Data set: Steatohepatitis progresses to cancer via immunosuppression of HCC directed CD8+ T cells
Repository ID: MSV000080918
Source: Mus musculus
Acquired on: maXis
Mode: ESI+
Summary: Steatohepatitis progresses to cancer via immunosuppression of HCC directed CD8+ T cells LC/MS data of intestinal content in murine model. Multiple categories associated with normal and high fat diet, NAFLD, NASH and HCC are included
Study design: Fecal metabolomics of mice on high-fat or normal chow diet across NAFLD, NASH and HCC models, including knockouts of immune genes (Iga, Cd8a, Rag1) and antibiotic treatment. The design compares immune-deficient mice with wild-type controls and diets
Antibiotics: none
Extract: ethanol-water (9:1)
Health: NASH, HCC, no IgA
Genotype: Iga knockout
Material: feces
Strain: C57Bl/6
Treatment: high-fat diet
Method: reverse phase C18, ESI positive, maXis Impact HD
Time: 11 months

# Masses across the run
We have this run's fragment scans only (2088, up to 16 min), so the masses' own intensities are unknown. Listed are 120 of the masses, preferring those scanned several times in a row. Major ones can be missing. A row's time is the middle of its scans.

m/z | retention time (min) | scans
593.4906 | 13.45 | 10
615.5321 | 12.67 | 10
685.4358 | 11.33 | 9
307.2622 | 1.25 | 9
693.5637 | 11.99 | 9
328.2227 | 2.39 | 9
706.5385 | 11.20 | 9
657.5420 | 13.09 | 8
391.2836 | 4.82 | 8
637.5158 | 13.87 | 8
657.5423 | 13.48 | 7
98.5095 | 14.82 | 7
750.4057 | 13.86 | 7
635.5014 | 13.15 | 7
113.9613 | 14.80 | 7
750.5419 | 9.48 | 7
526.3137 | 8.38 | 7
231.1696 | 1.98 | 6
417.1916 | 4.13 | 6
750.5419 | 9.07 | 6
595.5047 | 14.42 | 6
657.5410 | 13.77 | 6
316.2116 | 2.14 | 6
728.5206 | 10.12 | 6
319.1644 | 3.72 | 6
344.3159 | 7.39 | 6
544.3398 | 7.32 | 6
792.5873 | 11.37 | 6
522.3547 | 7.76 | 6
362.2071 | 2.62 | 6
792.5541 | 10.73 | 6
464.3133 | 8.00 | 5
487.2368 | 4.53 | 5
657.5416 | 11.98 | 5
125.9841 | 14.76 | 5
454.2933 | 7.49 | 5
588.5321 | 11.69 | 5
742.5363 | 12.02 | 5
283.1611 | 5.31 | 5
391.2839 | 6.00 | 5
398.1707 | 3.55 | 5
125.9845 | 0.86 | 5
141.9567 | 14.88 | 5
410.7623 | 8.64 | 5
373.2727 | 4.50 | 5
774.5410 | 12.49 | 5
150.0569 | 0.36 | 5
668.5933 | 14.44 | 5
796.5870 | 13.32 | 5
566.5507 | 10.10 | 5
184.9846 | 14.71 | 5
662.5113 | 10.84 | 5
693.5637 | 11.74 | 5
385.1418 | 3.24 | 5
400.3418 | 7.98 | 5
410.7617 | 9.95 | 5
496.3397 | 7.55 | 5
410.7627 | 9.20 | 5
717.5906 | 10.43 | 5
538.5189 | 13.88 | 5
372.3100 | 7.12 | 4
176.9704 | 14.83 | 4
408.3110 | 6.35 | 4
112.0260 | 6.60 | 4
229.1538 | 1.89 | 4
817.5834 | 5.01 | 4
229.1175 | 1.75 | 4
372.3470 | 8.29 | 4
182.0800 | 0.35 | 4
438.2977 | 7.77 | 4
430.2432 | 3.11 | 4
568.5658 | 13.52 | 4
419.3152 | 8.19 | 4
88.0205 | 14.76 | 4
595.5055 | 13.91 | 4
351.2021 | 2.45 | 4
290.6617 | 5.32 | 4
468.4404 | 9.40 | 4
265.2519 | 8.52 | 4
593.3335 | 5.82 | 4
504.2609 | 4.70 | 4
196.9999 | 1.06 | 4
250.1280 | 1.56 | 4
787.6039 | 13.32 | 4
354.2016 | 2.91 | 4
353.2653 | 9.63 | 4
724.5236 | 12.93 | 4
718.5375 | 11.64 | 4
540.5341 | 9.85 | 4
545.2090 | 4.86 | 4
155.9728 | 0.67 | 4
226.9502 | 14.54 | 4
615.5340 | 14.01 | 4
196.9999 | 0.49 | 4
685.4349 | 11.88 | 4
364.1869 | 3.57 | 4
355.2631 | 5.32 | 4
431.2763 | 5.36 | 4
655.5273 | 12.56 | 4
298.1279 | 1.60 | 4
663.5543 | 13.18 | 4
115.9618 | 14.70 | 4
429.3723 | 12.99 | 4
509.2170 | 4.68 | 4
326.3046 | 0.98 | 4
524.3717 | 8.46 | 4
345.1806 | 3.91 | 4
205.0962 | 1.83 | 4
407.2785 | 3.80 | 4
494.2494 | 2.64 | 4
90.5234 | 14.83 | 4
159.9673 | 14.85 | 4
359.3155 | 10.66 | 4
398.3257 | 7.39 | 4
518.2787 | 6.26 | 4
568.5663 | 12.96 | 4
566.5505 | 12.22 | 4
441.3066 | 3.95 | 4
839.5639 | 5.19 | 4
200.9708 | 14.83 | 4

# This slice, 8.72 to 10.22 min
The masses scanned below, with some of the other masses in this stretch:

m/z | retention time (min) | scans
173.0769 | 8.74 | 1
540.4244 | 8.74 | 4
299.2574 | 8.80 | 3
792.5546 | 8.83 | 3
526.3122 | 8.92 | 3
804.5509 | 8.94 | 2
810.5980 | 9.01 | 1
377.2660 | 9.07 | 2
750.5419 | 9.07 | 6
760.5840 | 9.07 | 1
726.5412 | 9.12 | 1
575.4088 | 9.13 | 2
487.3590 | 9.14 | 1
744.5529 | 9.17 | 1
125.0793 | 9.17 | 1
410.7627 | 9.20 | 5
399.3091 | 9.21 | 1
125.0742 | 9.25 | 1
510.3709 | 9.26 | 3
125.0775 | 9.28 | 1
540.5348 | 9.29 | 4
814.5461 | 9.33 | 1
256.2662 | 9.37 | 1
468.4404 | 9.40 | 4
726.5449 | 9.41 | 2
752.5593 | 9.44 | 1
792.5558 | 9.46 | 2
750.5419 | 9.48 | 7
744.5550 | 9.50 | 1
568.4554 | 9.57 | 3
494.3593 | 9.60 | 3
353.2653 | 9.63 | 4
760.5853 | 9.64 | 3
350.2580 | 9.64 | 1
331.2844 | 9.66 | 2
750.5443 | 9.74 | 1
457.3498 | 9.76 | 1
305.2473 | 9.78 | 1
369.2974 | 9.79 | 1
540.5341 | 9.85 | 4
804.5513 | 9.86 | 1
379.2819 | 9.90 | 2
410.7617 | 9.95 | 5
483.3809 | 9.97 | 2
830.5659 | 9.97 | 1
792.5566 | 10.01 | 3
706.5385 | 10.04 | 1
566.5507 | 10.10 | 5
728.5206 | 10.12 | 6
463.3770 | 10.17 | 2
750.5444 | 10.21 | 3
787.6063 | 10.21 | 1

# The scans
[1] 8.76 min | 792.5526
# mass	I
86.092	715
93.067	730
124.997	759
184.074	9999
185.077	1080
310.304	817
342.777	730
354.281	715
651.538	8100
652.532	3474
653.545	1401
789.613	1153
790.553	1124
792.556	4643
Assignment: Composition C45H79NO8P+; not identified further. Estimated probability 0.98. Likely class: Glycerophospholipids.
Peak assignments:
184.074 C5H15NO4P+
354.281 C24H36NO+
651.538 C43H71O4+ loss of C2H8NO4P
792.556 C45H79NO8P+ (precursor)

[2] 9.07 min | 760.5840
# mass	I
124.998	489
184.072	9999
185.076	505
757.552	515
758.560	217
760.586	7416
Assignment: Level 3: PC 34:1 | C42H82NO8P | [M+H]+. Sum composition; the individual chains are not resolved.
Peak assignments:
184.072 C5H15NO4P+
760.586 C42H83NO8P+ (precursor)

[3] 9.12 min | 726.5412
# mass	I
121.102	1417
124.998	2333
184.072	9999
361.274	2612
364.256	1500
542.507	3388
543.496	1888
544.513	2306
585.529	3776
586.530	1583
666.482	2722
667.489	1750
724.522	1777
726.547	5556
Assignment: Ion formula probably C41H77NO7P+. Estimated probability 0.75. Likely class: Glycerophospholipids.
Peak assignments:
121.102 C9H13+
361.274 C23H37O3+
585.529 C39H69O3+ loss of C2H8NO4P
666.482 C38H69NO6P+ loss of C3H8O
667.489 C38H70NO6P+•
726.547 C41H77NO7P+ (precursor)

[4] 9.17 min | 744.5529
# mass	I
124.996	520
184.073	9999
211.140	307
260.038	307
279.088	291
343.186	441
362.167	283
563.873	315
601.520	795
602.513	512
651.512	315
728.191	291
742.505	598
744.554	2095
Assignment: Composition C41H79NO8P+; not identified further. Estimated probability 0.99. Likely class: Glycerophospholipids.
Peak assignments:
184.073 C5H15NO4P+
343.186 C14H32O7P+
601.520 C39H69O4+
602.513 C38H68NO4+

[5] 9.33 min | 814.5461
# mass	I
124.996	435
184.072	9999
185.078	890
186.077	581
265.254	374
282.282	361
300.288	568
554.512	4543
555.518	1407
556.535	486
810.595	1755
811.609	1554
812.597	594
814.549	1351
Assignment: Probably PI-Cer 34:0;O4, C40H80NO13P, as [M+H]+. Estimated probability 0.75.
Peak assignments:
184.072 C5H15NO4P+
300.288 C18H38NO2+
554.512 C34H68NO4+
814.549 C40H81NO13P+ (precursor)

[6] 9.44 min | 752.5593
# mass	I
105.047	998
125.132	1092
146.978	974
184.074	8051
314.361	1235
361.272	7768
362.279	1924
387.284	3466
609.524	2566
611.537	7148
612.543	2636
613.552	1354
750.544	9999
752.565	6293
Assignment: Losses from the precursor: C2H8NO4P to 611.537. Fragments with one fitting formula: 125.132 C9H17+. No formula scored well. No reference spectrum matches.

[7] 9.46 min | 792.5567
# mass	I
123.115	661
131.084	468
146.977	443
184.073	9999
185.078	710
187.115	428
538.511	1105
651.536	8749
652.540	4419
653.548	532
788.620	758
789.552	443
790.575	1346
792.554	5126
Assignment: Composition C45H79NO8P+; not identified further. Estimated probability 0.97. Likely class: Glycerophospholipids.
Peak assignments:
184.073 C5H15NO4P+
651.536 C43H71O4+ loss of C2H8NO4P
652.540 C39H75NO4P+ loss of C6H4O4
653.548 C43H73O4+ loss of C2H6NO4P
792.554 C45H79NO8P+ (precursor)

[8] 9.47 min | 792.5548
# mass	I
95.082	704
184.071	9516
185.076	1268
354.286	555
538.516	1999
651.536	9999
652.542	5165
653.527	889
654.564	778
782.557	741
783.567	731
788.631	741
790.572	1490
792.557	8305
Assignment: Composition C45H79NO8P+; not identified further. Estimated probability 0.99. Likely class: Glycerophospholipids.
Peak assignments:
538.516 C34H68NO3+
651.536 C43H71O4+ loss of C2H8NO4P
652.542 C39H75NO4P+ loss of C6H4O4
653.527 C39H74O5P+ loss of C6H5NO3
792.557 C45H79NO8P+ (precursor)

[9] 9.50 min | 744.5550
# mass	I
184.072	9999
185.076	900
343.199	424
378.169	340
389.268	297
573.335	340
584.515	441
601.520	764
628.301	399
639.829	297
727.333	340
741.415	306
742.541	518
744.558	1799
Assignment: Composition C41H79NO8P+; not identified further. Estimated probability 0.94. Likely class: Glycerophospholipids.
Peak assignments:
184.072 C5H15NO4P+
584.515 C35H71NO3P+ loss of C6H8O5
601.520 C39H69O4+
744.558 C41H79NO8P+ (precursor)

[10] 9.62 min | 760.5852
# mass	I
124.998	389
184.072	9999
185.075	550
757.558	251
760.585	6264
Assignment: Fragments are those of a phosphatidylcholine. Mass fits PC 34:1, C42H82NO8P, as [M+H]+.
Peak assignments:
184.072 C5H15NO4P+
760.585 C42H83NO8P+ (precursor)

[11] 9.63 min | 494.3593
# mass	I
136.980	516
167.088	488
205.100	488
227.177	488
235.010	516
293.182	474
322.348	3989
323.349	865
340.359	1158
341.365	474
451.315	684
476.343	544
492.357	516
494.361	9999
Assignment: Tentatively the lipid LPE O-20:1 (C25H52NO6P, [M+H]+). This scan alone may not settle the call. Estimated probability 0.69.
Peak assignments:
322.348 C22H44N+ loss of C3H9O6P
340.359 C22H46NO+ loss of C3H7O5P
451.315 C23H48O6P+ loss of C2H5N

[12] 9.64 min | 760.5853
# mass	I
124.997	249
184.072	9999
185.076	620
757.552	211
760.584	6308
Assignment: Level 3: PC 34:1 | C42H82NO8P | [M+H]+. Only the total of carbons and double bonds is known.
Peak assignments:
184.072 C5H15NO4P+
760.584 C42H83NO8P+ (precursor)

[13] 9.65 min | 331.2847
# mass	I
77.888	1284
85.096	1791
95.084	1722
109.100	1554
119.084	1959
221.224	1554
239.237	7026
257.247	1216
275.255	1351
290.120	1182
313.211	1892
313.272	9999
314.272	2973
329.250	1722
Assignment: C19H39O4+; most likely C19H38O4 as [M+H]+. No structure assigned. Estimated probability 0.90.
Peak assignments:
109.100 C8H13+
239.237 C16H31O+ loss of C3H8O3
257.247 C16H33O2+ loss of C3H6O2
313.272 C19H37O3+ loss of H2O

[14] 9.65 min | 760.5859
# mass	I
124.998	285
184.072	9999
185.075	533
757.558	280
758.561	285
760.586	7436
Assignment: phosphatidylcholine; PC 34:1; C42H82NO8P; [M+H]+.
Peak assignments:
184.072 C5H15NO4P+
760.586 C42H83NO8P+ (precursor)

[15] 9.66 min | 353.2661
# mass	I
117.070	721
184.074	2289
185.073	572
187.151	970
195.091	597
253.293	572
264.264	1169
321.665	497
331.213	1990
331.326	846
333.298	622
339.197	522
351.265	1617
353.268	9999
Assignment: Appears at about the same time as scan 13, and the two masses fit one molecule, C19H38O4, as [M+H]+ there and [M+Na]+ here. From this scan alone: Fragments with one fitting formula: 117.070 C9H9+. No formula scored well. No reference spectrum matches.

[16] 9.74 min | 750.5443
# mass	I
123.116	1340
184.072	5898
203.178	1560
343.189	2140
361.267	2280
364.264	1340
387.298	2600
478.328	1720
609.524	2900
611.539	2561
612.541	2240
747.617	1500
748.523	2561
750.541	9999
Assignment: Ion formula probably C43H77NO7P+. This scan alone may not settle the call. Estimated probability 0.85.
Peak assignments:
123.116 C9H15+
184.072 C5H15NO4P+
203.178 C15H23+
478.328 C24H49NO6P+
609.524 C41H69O3+ loss of C2H8NO4P
611.539 C41H71O3+ loss of C2H6NO4P
750.541 C43H77NO7P+ (precursor)

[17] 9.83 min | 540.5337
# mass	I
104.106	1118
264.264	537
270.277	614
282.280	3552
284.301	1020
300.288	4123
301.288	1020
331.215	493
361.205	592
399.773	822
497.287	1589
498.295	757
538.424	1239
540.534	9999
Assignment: Ion formula probably C34H70NO3+.

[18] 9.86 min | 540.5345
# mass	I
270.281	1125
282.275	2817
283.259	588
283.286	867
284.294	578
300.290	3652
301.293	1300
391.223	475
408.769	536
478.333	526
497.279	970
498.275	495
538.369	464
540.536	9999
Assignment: Ion formula probably C34H70NO3+.

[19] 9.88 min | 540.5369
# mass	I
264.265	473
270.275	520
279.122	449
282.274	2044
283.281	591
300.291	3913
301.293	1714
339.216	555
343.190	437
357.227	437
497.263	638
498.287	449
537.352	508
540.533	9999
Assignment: Composition C34H70NO3+; not identified further. This scan alone may not settle the call.

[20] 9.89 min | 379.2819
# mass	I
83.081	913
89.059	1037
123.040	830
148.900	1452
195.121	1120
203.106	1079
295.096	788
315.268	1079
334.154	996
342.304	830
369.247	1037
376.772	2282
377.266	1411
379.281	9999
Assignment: Ion formula probably C21H40NaO4+. This scan alone may not settle the call.

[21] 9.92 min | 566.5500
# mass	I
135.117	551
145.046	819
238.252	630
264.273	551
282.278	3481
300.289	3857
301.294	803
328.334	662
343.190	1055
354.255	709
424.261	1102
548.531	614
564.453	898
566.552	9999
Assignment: Composition C36H72NO3+; not identified further.

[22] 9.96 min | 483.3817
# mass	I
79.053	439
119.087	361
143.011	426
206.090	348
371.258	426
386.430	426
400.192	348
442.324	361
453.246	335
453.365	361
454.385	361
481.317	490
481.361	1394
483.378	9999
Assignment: Composition C30H52NaO3+; not identified further. This scan alone may not settle the call.

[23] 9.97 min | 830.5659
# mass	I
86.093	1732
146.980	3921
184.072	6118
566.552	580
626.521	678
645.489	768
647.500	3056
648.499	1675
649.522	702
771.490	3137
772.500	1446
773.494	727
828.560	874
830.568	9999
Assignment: Composition C46H82NNaO8P+; not identified further. Estimated probability 0.94. Likely class: Glycerophospholipids.
Peak assignments:
566.552 C36H72NO3+
626.521 C35H74NNaO4P+
649.522 C43H69O4+
771.490 C43H73NaO8P+ loss of C3H9N
772.500 C43H74NaO8P+•
830.568 C46H82NNaO8P+ (precursor)

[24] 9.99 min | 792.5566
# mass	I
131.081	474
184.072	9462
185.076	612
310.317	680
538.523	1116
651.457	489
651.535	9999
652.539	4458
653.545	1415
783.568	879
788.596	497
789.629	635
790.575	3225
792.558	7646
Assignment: Composition C45H79NO8P+; not identified further. Estimated probability 1.00. Likely class: Glycerophospholipids.
Peak assignments:
184.072 C5H15NO4P+
651.535 C43H71O4+ loss of C2H8NO4P
792.558 C45H79NO8P+ (precursor)

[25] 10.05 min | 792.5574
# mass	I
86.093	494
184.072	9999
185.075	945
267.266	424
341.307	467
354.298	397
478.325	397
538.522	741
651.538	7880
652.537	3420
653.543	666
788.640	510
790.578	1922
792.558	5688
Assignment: Composition C45H79NO8P+; not identified further. Estimated probability 0.97.
Peak assignments:
184.072 C5H15NO4P+
267.266 C18H35O+
538.522 C34H68NO3+
651.538 C43H71O4+ loss of C2H8NO4P
792.558 C45H79NO8P+ (precursor)

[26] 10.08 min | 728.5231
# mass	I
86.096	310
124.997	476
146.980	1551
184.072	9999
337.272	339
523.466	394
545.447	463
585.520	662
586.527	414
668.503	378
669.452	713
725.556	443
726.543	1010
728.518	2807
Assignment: C40H75NO8P+; most likely C40H74NO8P as [M+H]+. No structure assigned. Estimated probability 0.86. Likely class: Glycerophospholipids.
Peak assignments:
184.072 C5H15NO4P+
669.452 C37H66O8P+ loss of C3H9N
728.518 C40H75NO8P+ (precursor)

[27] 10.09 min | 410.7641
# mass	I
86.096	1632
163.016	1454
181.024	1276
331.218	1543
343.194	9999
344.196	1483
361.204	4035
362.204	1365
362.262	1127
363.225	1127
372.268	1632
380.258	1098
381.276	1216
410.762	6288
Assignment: Fragments with one fitting formula: 86.096 C5H12N+. No formula scored well. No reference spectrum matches.

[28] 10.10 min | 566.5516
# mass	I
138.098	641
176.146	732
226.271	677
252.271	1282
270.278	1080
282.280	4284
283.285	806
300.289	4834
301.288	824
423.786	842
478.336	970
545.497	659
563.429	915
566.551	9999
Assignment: Ion formula probably C36H72NO3+. Estimated probability 0.61.
Structure candidates for C36H71NO3 [M+H]+, most likely first:
CCCCCCCCCCCCCCCCCC(=O)NCCCCCCCCCCCCCCCCCC(=O)O, p=0.15
none of these, p=0.85
Peak assignments:
270.278 C17H36NO+
282.280 C18H36NO+
300.289 C18H38NO2+
301.288 C22H37+
566.551 C36H72NO3+ (precursor)

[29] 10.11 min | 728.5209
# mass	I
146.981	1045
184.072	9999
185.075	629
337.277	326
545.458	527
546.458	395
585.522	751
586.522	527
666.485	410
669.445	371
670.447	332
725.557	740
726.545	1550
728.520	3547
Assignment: Composition C38H76NNaO8P+; not identified further. Estimated probability 0.97. Likely class: Glycerophospholipids. Another ion of the same compound would help confirm this.
Peak assignments:
146.981 C2H5NaO4P+
585.522 C37H70NaO3+ loss of CH6NO5P
728.520 C38H76NNaO8P+ (precursor)

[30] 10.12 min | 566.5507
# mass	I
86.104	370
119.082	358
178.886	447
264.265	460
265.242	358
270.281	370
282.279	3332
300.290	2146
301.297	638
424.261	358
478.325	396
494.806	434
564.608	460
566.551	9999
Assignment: Ion formula probably C36H72NO3+. Estimated probability 0.89.
Structure candidates for C36H71NO3 [M+H]+, most likely first:
CCCCCCCCCCCCCCCCCC(=O)NCCCCCCCCCCCCCCCCCC(=O)O, p=0.18
N-[(E)-3-hydroxy-1-methoxyoctadec-4-en-2-yl]heptadecanamide, CCCCCCCCCCCCCC=CC(O)C(COC)NC(=O)CCCCCCCCCCCCCCCC, p=0.04
none of these, p=0.78
Peak assignments:
270.281 C17H36NO+
282.279 C18H36NO+
300.290 C18H38NO2+
566.551 C36H72NO3+ (precursor)

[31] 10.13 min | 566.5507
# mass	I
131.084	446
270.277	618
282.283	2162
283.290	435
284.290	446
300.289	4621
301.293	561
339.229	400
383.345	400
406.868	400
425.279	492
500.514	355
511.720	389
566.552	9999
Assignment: Composition C36H72NO3+; not identified further. Estimated probability 0.91.
Structure candidates for C36H71NO3 [M+H]+, most likely first:
CCCCCCCCCCCCCCCCCC(=O)NCCCCCCCCCCCCCCCCCC(=O)O, p=0.19
none of these, p=0.81
Peak assignments:
300.289 C18H38NO2+
566.552 C36H72NO3+ (precursor)

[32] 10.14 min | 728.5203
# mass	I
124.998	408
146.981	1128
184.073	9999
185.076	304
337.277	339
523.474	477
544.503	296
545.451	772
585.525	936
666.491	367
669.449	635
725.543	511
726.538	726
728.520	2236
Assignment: C40H75NO8P+; most likely C40H74NO8P as [M+H]+. No structure assigned. Estimated probability 0.87. Likely class: Glycerophospholipids.
Peak assignments:
184.073 C5H15NO4P+
523.474 C33H63O4+
585.525 C39H69O3+ loss of CH6NO5P
669.449 C37H66O8P+ loss of C3H9N
728.520 C40H75NO8P+ (precursor)

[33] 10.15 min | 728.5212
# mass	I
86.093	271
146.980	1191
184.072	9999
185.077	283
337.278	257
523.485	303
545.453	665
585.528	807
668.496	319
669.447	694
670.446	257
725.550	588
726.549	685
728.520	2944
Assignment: Ion formula probably C38H76NNaO8P+. Estimated probability 0.87.
Peak assignments:
669.447 C35H67NaO8P+ loss of C3H9N
728.520 C38H76NNaO8P+ (precursor)

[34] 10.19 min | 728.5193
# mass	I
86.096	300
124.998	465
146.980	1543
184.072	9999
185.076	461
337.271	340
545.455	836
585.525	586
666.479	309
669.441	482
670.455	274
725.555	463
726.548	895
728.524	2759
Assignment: C40H75NO8P+; most likely C40H74NO8P as [M+H]+. No structure assigned. Estimated probability 0.87. Likely class: Glycerophospholipids.
Peak assignments:
184.072 C5H15NO4P+
545.455 C35H61O4+ loss of C5H14NO4P
585.525 C39H69O3+ loss of CH6NO5P
728.524 C40H75NO8P+ (precursor)

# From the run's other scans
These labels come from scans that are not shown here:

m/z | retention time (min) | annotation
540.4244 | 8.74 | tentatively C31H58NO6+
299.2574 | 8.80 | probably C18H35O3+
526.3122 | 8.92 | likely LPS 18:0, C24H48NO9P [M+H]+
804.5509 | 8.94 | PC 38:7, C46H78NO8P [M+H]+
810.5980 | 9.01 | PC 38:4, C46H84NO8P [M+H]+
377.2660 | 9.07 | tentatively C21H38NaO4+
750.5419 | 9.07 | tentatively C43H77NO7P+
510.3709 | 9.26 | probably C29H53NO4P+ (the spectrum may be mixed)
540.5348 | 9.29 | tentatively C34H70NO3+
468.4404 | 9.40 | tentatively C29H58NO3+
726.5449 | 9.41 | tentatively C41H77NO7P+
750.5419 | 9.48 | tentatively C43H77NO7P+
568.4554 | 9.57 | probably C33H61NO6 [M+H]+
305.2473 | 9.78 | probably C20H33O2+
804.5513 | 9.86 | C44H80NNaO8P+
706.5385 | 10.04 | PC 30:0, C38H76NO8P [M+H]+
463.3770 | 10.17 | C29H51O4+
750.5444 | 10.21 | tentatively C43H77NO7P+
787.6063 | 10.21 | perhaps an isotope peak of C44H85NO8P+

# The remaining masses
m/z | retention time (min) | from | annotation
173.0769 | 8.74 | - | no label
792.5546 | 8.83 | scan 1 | C45H79NO8P+
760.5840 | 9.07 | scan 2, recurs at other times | PC 34:1, C42H82NO8P [M+H]+ (perhaps background, or a peak's tail)
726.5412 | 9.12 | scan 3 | tentatively C41H77NO7P+
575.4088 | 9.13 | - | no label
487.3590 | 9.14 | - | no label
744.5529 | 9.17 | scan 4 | C41H79NO8P+
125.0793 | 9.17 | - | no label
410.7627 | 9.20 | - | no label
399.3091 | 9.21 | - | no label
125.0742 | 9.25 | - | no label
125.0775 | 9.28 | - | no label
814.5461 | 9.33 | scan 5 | likely PI-Cer 34:0;O4, C40H80NO13P [M+H]+
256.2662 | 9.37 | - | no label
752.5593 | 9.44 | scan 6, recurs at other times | no label (perhaps background, or a peak's tail)
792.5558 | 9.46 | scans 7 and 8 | C45H79NO8P+
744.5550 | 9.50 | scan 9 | C41H79NO8P+
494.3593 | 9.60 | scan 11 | tentatively LPE O-20:1, C25H52NO6P [M+H]+
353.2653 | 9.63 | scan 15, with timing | probably [M+Na]+ of the molecule that gives 331.2844 (C19H38O4)
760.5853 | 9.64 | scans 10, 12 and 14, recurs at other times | PC 34:1, C42H82NO8P [M+H]+ (perhaps background, or a peak's tail)
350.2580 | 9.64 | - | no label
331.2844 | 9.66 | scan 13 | probably C19H38O4 [M+H]+
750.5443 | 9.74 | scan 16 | tentatively C43H77NO7P+
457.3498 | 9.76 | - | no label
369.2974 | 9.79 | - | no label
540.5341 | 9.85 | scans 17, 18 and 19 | tentatively C34H70NO3+
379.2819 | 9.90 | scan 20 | tentatively C21H40NaO4+
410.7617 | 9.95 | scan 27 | no label
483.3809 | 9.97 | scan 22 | probably C30H52NaO3+
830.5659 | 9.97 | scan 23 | C46H82NNaO8P+
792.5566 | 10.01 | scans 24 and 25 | C45H79NO8P+
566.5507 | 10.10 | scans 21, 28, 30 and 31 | probably C36H72NO3+
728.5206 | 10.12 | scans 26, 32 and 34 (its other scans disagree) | probably C40H74NO8P [M+H]+

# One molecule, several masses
- At 9.66 min, 2 masses probably come from one molecule, C19H38O4: 331.2844 [M+H]+ and 353.2653 [M+Na]+.